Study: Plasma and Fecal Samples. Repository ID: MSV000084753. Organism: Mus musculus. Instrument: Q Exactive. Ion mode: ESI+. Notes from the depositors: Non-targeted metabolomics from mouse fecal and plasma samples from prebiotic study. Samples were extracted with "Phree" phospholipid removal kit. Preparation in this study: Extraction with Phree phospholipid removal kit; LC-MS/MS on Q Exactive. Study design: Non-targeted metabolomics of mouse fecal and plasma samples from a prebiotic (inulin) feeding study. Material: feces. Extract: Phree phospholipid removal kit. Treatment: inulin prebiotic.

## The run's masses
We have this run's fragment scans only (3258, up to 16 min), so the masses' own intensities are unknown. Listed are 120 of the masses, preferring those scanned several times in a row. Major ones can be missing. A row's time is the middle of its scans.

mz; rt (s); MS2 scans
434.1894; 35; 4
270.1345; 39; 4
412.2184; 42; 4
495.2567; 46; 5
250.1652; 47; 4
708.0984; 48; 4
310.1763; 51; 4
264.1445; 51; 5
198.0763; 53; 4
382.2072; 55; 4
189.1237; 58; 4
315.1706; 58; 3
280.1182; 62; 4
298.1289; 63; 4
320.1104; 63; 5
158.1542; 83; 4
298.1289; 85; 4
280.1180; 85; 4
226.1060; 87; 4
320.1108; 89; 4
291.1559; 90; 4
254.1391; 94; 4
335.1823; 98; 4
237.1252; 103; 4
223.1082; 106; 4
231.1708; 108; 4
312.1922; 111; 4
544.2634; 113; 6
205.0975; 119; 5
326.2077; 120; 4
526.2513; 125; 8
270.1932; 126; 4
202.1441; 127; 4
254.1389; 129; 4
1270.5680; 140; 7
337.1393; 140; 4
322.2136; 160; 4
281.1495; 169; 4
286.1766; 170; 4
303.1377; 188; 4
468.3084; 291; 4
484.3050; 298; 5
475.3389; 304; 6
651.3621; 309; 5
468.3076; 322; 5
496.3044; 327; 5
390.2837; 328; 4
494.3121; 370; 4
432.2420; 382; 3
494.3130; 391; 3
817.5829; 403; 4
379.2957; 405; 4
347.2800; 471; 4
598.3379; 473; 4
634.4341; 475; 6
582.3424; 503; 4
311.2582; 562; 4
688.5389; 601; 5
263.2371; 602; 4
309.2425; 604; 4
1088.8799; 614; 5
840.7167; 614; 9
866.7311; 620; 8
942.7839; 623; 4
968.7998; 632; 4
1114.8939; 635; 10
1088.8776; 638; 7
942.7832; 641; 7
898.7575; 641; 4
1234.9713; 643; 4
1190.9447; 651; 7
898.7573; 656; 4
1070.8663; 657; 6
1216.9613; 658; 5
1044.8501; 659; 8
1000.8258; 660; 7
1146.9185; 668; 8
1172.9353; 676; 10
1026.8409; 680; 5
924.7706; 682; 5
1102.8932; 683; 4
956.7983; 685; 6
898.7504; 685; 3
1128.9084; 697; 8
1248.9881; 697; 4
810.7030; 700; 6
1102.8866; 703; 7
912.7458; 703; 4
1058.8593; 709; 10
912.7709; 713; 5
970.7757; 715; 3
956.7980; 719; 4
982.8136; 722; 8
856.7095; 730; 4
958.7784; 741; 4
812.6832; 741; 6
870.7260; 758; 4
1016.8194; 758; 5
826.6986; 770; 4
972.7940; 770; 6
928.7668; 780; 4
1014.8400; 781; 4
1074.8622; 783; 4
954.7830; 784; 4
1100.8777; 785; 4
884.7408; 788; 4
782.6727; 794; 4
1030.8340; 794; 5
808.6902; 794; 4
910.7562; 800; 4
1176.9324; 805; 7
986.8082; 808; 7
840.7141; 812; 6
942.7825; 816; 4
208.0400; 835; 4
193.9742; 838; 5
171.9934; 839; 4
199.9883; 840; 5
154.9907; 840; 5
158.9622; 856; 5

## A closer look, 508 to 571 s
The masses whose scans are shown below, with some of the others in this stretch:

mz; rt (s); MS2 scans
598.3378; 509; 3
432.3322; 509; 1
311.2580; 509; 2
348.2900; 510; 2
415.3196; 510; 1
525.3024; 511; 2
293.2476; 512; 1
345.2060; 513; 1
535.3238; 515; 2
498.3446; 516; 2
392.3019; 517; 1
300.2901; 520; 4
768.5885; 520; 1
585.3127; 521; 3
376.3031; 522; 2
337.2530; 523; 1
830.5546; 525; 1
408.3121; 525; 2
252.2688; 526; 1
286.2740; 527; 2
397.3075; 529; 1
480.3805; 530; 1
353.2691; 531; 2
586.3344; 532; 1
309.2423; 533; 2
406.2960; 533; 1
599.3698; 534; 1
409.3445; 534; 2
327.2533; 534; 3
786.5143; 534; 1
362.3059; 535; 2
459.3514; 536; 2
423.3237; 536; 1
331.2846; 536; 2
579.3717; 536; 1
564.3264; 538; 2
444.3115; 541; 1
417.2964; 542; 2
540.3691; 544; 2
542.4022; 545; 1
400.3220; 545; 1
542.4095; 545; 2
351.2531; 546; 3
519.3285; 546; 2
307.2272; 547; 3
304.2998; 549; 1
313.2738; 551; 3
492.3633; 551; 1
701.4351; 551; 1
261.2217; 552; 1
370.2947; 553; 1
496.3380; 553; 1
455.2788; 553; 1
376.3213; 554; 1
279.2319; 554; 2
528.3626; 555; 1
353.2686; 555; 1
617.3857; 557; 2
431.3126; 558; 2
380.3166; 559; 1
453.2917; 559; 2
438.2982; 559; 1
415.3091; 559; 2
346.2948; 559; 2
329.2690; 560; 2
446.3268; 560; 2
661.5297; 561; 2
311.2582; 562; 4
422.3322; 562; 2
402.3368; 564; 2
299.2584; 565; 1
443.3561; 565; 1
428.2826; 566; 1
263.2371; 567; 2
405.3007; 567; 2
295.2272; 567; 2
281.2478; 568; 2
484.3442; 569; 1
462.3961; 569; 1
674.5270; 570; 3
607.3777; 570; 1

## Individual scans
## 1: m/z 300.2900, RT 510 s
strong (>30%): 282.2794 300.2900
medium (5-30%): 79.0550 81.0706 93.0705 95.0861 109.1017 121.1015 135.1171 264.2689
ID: Assigned product ions: 282.2794 C18H36NO+, 121.1015 C9H13+, 109.1017 C8H13+, 95.0861 C7H11+, 93.0705 C7H9+, 81.0706 C6H9+. Ion formula C18H38NO2+; adduct and structure open. Confidence 1.00.

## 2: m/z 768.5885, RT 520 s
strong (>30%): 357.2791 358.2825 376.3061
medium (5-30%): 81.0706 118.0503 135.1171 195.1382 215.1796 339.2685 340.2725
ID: Ion formula probably C48H79O7+. The selected precursor is its M+1 isotope peak.

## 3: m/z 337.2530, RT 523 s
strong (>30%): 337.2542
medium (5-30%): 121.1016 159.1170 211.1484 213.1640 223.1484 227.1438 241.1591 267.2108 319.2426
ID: Fragments: 319.2426 C24H31+, 213.1640 C16H21+, 211.1484 C16H19+. Ion formula C24H33O+; adduct and structure open. Confidence 0.99.

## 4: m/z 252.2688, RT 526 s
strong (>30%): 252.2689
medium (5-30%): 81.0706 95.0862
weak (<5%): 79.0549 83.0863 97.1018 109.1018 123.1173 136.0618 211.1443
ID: Fragments: 109.1018 C8H13+, 95.0862 C7H11+, 83.0863 C6H11+, 81.0706 C6H9+. Ion formula C17H34N+; adduct and structure open. Confidence 1.00.

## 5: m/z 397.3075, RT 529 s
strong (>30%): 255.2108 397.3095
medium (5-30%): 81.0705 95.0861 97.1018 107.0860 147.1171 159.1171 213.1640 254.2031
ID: Fragment formulas: 255.2108 C19H27+, 213.1640 C16H21+, 159.1171 C12H15+, 107.0860 C8H11+, 97.1018 C7H13+, 95.0861 C7H11+. Formula only (level 4): ion C25H42NaO2+; adduct uncertain.

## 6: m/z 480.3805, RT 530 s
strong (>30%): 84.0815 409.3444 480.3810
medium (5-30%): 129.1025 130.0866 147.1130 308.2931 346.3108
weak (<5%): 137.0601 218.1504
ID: Peaks explained: 409.3444 C24H45N2O3+, 346.3108 C23H40NO+, 84.0815 C5H10N+. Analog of FA 18:2 amide of lysine; mass difference +71.0371, +C3H5NO. So [M+H]+ of C27H49N3O4. Treat the relationship as a lead only.

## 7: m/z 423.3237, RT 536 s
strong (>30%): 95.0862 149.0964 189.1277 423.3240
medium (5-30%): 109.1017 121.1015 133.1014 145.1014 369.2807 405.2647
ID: Low-mass fragments fit 149.0964 C10H13O+, 145.1014 C11H13+, 121.1015 C9H13+, 109.1017 C8H13+, 95.0862 C7H11+. Formula candidates: C24H43N2O4+, score 0.27. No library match.

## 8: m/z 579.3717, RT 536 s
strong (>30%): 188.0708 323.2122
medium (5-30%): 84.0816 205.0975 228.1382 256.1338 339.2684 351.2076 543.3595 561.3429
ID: Low-mass fragments fit 84.0816 C5H10N+. No formula scored well. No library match.

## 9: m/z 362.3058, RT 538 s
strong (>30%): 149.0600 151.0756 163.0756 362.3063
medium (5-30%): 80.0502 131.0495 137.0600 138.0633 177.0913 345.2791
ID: Ion formula C23H40NO2+; adduct and structure open. Confidence 0.99. Class: Carboxylic acids and derivatives.

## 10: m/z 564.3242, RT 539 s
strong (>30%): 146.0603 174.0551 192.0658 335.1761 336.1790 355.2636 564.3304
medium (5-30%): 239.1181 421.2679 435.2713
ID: No formula scored well. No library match.

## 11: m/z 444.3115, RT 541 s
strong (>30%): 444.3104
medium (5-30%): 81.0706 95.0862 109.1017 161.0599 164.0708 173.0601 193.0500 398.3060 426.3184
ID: Peaks explained: 398.3060 C26H40NO2+, 173.0601 C11H9O2+, 164.0708 C9H10NO2+, 161.0599 C10H9O2+, 95.0862 C7H11+, 81.0706 C6H9+. Ion formula probably C27H42NO4+. Confidence 0.80.

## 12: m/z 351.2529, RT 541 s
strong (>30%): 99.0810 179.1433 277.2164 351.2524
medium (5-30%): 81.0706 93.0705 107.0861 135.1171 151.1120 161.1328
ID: Peaks explained: 277.2164 C18H29O2+, 179.1433 C12H19O+, 99.0810 C6H11O+, 93.0705 C7H9+. Level 3: related to FA 18:3;O, with +C3H4O (+56.0262 Da). So [M+H]+ of C21H34O4. The scaffold is a hypothesis.

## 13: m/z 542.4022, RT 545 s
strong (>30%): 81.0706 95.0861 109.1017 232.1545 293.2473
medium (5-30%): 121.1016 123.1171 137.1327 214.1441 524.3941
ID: Neutral losses: H2O to 524.3941. Low-mass fragments fit 137.1327 C10H17+, 123.1171 C9H15+, 109.1017 C8H13+, 95.0861 C7H11+, 81.0706 C6H9+. Formula candidates: C28H57NNaO7+, score 0.30. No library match.

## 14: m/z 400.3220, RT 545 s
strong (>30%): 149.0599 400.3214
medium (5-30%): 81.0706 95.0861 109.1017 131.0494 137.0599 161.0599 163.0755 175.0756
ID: Peaks explained: 163.0755 C10H11O2+, 149.0599 C9H9O2+. Formula C26H41NO2 ([M+H]+), rings plus double bonds: 7. No structure assigned.

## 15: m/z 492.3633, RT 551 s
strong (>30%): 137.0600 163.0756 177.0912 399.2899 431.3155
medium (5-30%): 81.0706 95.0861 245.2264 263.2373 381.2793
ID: Low-mass fragments fit 95.0861 C7H11+, 81.0706 C6H9+. No formula scored well. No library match.

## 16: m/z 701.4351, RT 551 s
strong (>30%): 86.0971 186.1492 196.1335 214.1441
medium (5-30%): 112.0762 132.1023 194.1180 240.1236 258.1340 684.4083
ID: Fragments: 214.1441 C11H20NO3+, 196.1335 C11H18NO2+, 86.0971 C5H12N+. Ion C34H61N4O11+, likely [M+NH4]+ of C34H57N3O11; structure open. Confidence 0.94.
Possible structures for C34H57N3O11 [M+NH4]+ (probability):
CCC(C(=O)O)C1C(=O)OC(C(C)C)C(=O)N(C)C(C(C)C)C(=O)OC(C(C)C)C(=O)N(C)C(C(C)C)C(=O)OC(C(C)C)C(=O)N1C (in silico): 0.06
CC(C)C1OC(=O)C(C(C)C)N(C)C(=O)C(C(C)C)OC(=O)C(C(C)CC(=O)O)N(C)C(=O)C(C(C)C)OC(=O)C(C(C)C)N(C)C1=O (in silico): 0.04
CCC(C(=O)O)C1OC(=O)C(C(C)C)N(C)C(=O)C(C(C)C)OC(=O)C(C(C)C)N(C)C(=O)C(C(C)C)OC(=O)C(C(C)C)N(C)C1=O (in silico): 0.03
not listed: 0.87

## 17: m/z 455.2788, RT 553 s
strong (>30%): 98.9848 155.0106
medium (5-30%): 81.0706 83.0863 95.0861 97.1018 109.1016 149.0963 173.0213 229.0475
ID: Assigned product ions: 229.0475 C6H14O7P+, 155.0106 C3H8O5P+, 98.9848 H4O4P+. Ion C21H44O8P+, likely [M+H]+ of C21H43O8P; structure open. Confidence 0.93.

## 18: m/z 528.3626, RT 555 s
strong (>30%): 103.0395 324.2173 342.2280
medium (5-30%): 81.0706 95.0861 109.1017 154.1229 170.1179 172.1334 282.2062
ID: Low-mass fragments fit 170.1179 C9H16NO2+, 109.1017 C8H13+, 103.0395 C4H7O3+, 95.0861 C7H11+, 81.0706 C6H9+. No formula scored well. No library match.

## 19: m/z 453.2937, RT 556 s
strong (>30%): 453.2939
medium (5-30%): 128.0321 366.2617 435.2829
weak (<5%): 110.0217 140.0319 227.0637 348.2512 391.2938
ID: Fragment formulas: 366.2617 C19H37NNaO4+, 128.0321 C3H7NNaO3+. Ion C22H42N2NaO6+, likely [M+Na]+ of C22H42N2O6; structure open. Confidence 1.00.
Possible structures for C22H42N2O6 [M+Na]+ (probability):
N-3-hydroxy-13-methyl-hexadecanoyl glycyl-serine, CC(C)CCCCCCCCCCCC(O)CC(=O)NCC(=O)NC(CO)C(=O)O: 0.44
CCCCCCCCCCCCCCC(O)CC(=O)NCC(=O)NC(CO)C(=O)O (in silico): 0.05
not listed: 0.51

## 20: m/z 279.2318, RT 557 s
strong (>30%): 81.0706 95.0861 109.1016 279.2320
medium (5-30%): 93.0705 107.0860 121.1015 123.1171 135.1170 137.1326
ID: Peaks explained: 137.1326 C10H17+, 123.1171 C9H15+, 121.1015 C9H13+, 109.1016 C8H13+, 95.0861 C7H11+, 81.0706 C6H9+. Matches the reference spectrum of FA 18:3: C18H30O2, ion [M+H]+.

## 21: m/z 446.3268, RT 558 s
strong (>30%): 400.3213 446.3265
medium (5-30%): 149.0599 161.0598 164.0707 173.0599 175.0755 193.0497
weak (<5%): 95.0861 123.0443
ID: Assigned ions: 400.3213 C26H42NO2+, 173.0599 C11H9O2+, 164.0707 C9H10NO2+. Ion formula C27H44NO4+; adduct and structure open. Confidence 0.97.

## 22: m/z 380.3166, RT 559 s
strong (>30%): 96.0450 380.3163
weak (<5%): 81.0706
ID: Ion formula C23H42NO3+; adduct and structure open. Confidence 0.98.

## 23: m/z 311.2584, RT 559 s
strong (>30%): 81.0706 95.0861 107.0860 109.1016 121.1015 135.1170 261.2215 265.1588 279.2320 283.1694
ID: Assigned product ions: 279.2320 C18H31O2+, 261.2215 C18H29O+, 121.1015 C9H13+, 109.1016 C8H13+, 95.0861 C7H11+, 81.0706 C6H9+. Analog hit: FA 18:2;O | [M+H]+ | delta +14.0157 | +CH2. Ion C19H35O3+, neutral C19H34O3. The formula is firmer than the structure.

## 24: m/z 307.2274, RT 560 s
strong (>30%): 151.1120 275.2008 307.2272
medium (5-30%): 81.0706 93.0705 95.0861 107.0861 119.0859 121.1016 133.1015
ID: Assigned ions: 275.2008 C18H27O2+, 151.1120 C10H15O+, 133.1015 C10H13+, 119.0859 C9H11+, 95.0861 C7H11+, 81.0706 C6H9+. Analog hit: FA 18:2;O3 | [M+H-2H2O]+ | delta +14.0157 | +CH2. That gives C19H31O3+. Most simply one more CH2 (methylated form or homolog), position undetermined. The formula is firmer than the structure.

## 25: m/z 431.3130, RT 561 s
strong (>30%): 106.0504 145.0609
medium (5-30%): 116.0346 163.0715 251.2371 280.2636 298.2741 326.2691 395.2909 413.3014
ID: Fragments: 145.0609 C5H9N2O3+, 106.0504 C3H8NO3+. Ion C22H43N2O6+, likely [M+H]+ of C22H42N2O6; structure open. Confidence 0.99.

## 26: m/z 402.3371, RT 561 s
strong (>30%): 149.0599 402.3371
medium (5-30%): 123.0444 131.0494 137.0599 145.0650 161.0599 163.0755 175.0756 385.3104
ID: Assigned ions: 175.0756 C11H11O2+, 163.0755 C10H11O2+, 161.0599 C10H9O2+, 149.0599 C9H9O2+, 137.0599 C8H9O2+, 131.0494 C9H7O+. Ion formula C26H44NO2+; adduct and structure open. Confidence 0.99.

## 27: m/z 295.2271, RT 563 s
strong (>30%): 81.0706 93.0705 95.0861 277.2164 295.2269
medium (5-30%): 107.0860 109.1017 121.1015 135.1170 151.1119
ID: Assigned ions: 277.2164 C18H29O2+, 95.0861 C7H11+, 81.0706 C6H9+. Ion formula C18H31O3+; adduct and structure open. Confidence 1.00.

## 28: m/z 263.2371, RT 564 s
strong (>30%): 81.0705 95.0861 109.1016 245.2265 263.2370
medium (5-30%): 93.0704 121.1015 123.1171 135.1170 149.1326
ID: Assigned product ions: 245.2265 C18H29+, 95.0861 C7H11+, 81.0705 C6H9+. Ion formula C18H31O+; adduct and structure open. Confidence 1.00. Class: Fatty Acyls.

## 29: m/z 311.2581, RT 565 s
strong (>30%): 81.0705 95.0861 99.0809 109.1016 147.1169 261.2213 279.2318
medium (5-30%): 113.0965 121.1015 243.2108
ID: Assigned product ions: 279.2318 C18H31O2+, 147.1169 C11H15+, 109.1016 C8H13+, 99.0809 C6H11O+, 95.0861 C7H11+, 81.0705 C6H9+. Ion formula C19H35O3+; adduct and structure open. Confidence 1.00. Class: Fatty Acyls.

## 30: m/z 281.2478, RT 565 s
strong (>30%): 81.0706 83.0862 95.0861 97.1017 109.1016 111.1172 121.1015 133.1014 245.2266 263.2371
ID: Ion formula C18H33O2+; adduct and structure open. Confidence 1.00.

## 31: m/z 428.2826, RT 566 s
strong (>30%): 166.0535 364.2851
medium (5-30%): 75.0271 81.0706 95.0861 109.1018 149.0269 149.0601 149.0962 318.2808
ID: Assigned ions: 364.2851 C22H38NO3+, 166.0535 C5H12NO3S+, 95.0861 C7H11+. Ion C23H42NO4S+, likely [M+H]+ of C23H41NO4S; structure open. Confidence 0.95.

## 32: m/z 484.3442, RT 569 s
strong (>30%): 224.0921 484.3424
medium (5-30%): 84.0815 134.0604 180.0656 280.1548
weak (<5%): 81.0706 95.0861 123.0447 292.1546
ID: Low-mass fragments fit 123.0447 C7H7O2+, 95.0861 C7H11+, 84.0815 C5H10N+, 81.0706 C6H9+. Formula candidates: C30H46NO4+, score 0.44; C27H50NO4S+, score 0.15. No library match.

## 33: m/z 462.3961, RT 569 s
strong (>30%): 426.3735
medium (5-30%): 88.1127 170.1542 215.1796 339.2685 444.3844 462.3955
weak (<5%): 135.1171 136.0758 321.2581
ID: Fragment formulas: 444.3844 C29H50NO2+, 426.3735 C29H48NO+, 170.1542 C10H20NO+, 88.1127 C5H14N+. Ion C29H52NO3+, likely [M+H]+ of C29H51NO3; structure open. Confidence 0.98.

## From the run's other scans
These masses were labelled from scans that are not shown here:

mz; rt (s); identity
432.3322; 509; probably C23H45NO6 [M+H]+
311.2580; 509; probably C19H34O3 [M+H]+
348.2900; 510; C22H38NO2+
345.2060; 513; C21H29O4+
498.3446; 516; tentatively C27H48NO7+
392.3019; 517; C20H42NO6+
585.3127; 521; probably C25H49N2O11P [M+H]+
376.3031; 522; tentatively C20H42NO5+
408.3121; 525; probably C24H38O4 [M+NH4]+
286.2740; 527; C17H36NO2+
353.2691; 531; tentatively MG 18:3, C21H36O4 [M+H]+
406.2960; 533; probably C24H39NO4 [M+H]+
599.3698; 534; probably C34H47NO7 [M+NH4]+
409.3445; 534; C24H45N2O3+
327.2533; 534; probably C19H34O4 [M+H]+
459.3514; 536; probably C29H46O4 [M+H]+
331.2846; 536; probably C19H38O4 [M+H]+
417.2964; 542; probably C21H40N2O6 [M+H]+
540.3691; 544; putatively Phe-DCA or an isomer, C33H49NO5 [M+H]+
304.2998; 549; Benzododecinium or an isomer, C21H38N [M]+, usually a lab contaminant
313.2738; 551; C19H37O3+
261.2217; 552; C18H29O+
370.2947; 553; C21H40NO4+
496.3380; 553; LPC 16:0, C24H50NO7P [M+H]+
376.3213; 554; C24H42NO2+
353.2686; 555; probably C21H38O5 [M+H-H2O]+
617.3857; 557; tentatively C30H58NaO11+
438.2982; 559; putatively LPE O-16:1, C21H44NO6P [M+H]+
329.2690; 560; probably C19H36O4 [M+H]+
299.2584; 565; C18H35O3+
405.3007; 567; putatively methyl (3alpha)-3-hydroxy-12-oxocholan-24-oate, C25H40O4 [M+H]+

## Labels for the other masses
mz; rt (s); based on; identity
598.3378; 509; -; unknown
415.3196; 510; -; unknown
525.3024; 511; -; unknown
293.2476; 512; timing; probably [M+H-H2O]+ of the molecule that gives 311.2580 (C19H34O3)
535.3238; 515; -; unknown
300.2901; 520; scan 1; C18H38NO2+
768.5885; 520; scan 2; perhaps an isotope peak of C48H79O7+
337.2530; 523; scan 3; C24H33O+
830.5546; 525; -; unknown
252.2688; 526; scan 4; C17H34N+
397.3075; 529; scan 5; C25H42NaO2+
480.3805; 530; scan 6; probably C27H49N3O4 [M+H]+
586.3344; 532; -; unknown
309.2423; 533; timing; probably [M+H-H2O]+ of the molecule that gives 327.2533 (C19H34O4)
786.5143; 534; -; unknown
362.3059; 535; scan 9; C23H40NO2+
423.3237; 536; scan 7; unknown
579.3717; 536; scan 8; unknown
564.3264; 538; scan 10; unknown
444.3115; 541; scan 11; tentatively C27H42NO4+
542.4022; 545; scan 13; unknown
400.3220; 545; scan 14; probably C26H41NO2 [M+H]+
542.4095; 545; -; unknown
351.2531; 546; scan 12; probably C21H34O4 [M+H]+
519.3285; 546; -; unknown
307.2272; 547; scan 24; C19H31O3+
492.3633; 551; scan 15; unknown
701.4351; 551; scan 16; probably C34H57N3O11 [M+NH4]+
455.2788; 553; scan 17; probably C21H43O8P [M+H]+
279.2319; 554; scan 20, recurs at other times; putatively FA 18:3, C18H30O2 [M+H]+ (perhaps background, or a peak's tail)
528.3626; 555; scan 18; unknown
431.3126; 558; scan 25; probably C22H42N2O6 [M+H]+
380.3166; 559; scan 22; C23H42NO3+
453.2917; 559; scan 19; probably C22H42N2O6 [M+Na]+
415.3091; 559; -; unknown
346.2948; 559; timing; probably [M+NH4]+ of the molecule that gives 329.2690 (C19H36O4)
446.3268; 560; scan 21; C27H44NO4+
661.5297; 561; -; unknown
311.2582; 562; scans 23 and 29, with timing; probably [M+H-H2O]+ of the molecule that gives 329.2690 (C19H36O4)
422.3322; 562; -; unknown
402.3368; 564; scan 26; C26H44NO2+
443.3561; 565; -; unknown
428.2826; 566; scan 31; probably C23H41NO4S [M+H]+
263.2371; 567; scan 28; C18H31O+
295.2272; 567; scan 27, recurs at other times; C18H31O3+ (perhaps background, or a peak's tail)
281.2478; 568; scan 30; C18H33O2+
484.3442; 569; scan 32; unknown
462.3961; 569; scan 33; probably C29H51NO3 [M+H]+
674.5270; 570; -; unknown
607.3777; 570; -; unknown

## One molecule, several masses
- At 509 s, 2 masses probably come from one molecule, C19H34O3: 311.2580 [M+H]+ and 293.2476 [M+H-H2O]+.
- At 534 s, 2 masses probably come from one molecule, C19H34O4: 327.2533 [M+H]+ and 309.2423 [M+H-H2O]+.
- At 560 s, 3 masses probably come from one molecule, C19H36O4: 329.2690 [M+H]+, 346.2948 [M+NH4]+ and 311.2582 [M+H-H2O]+.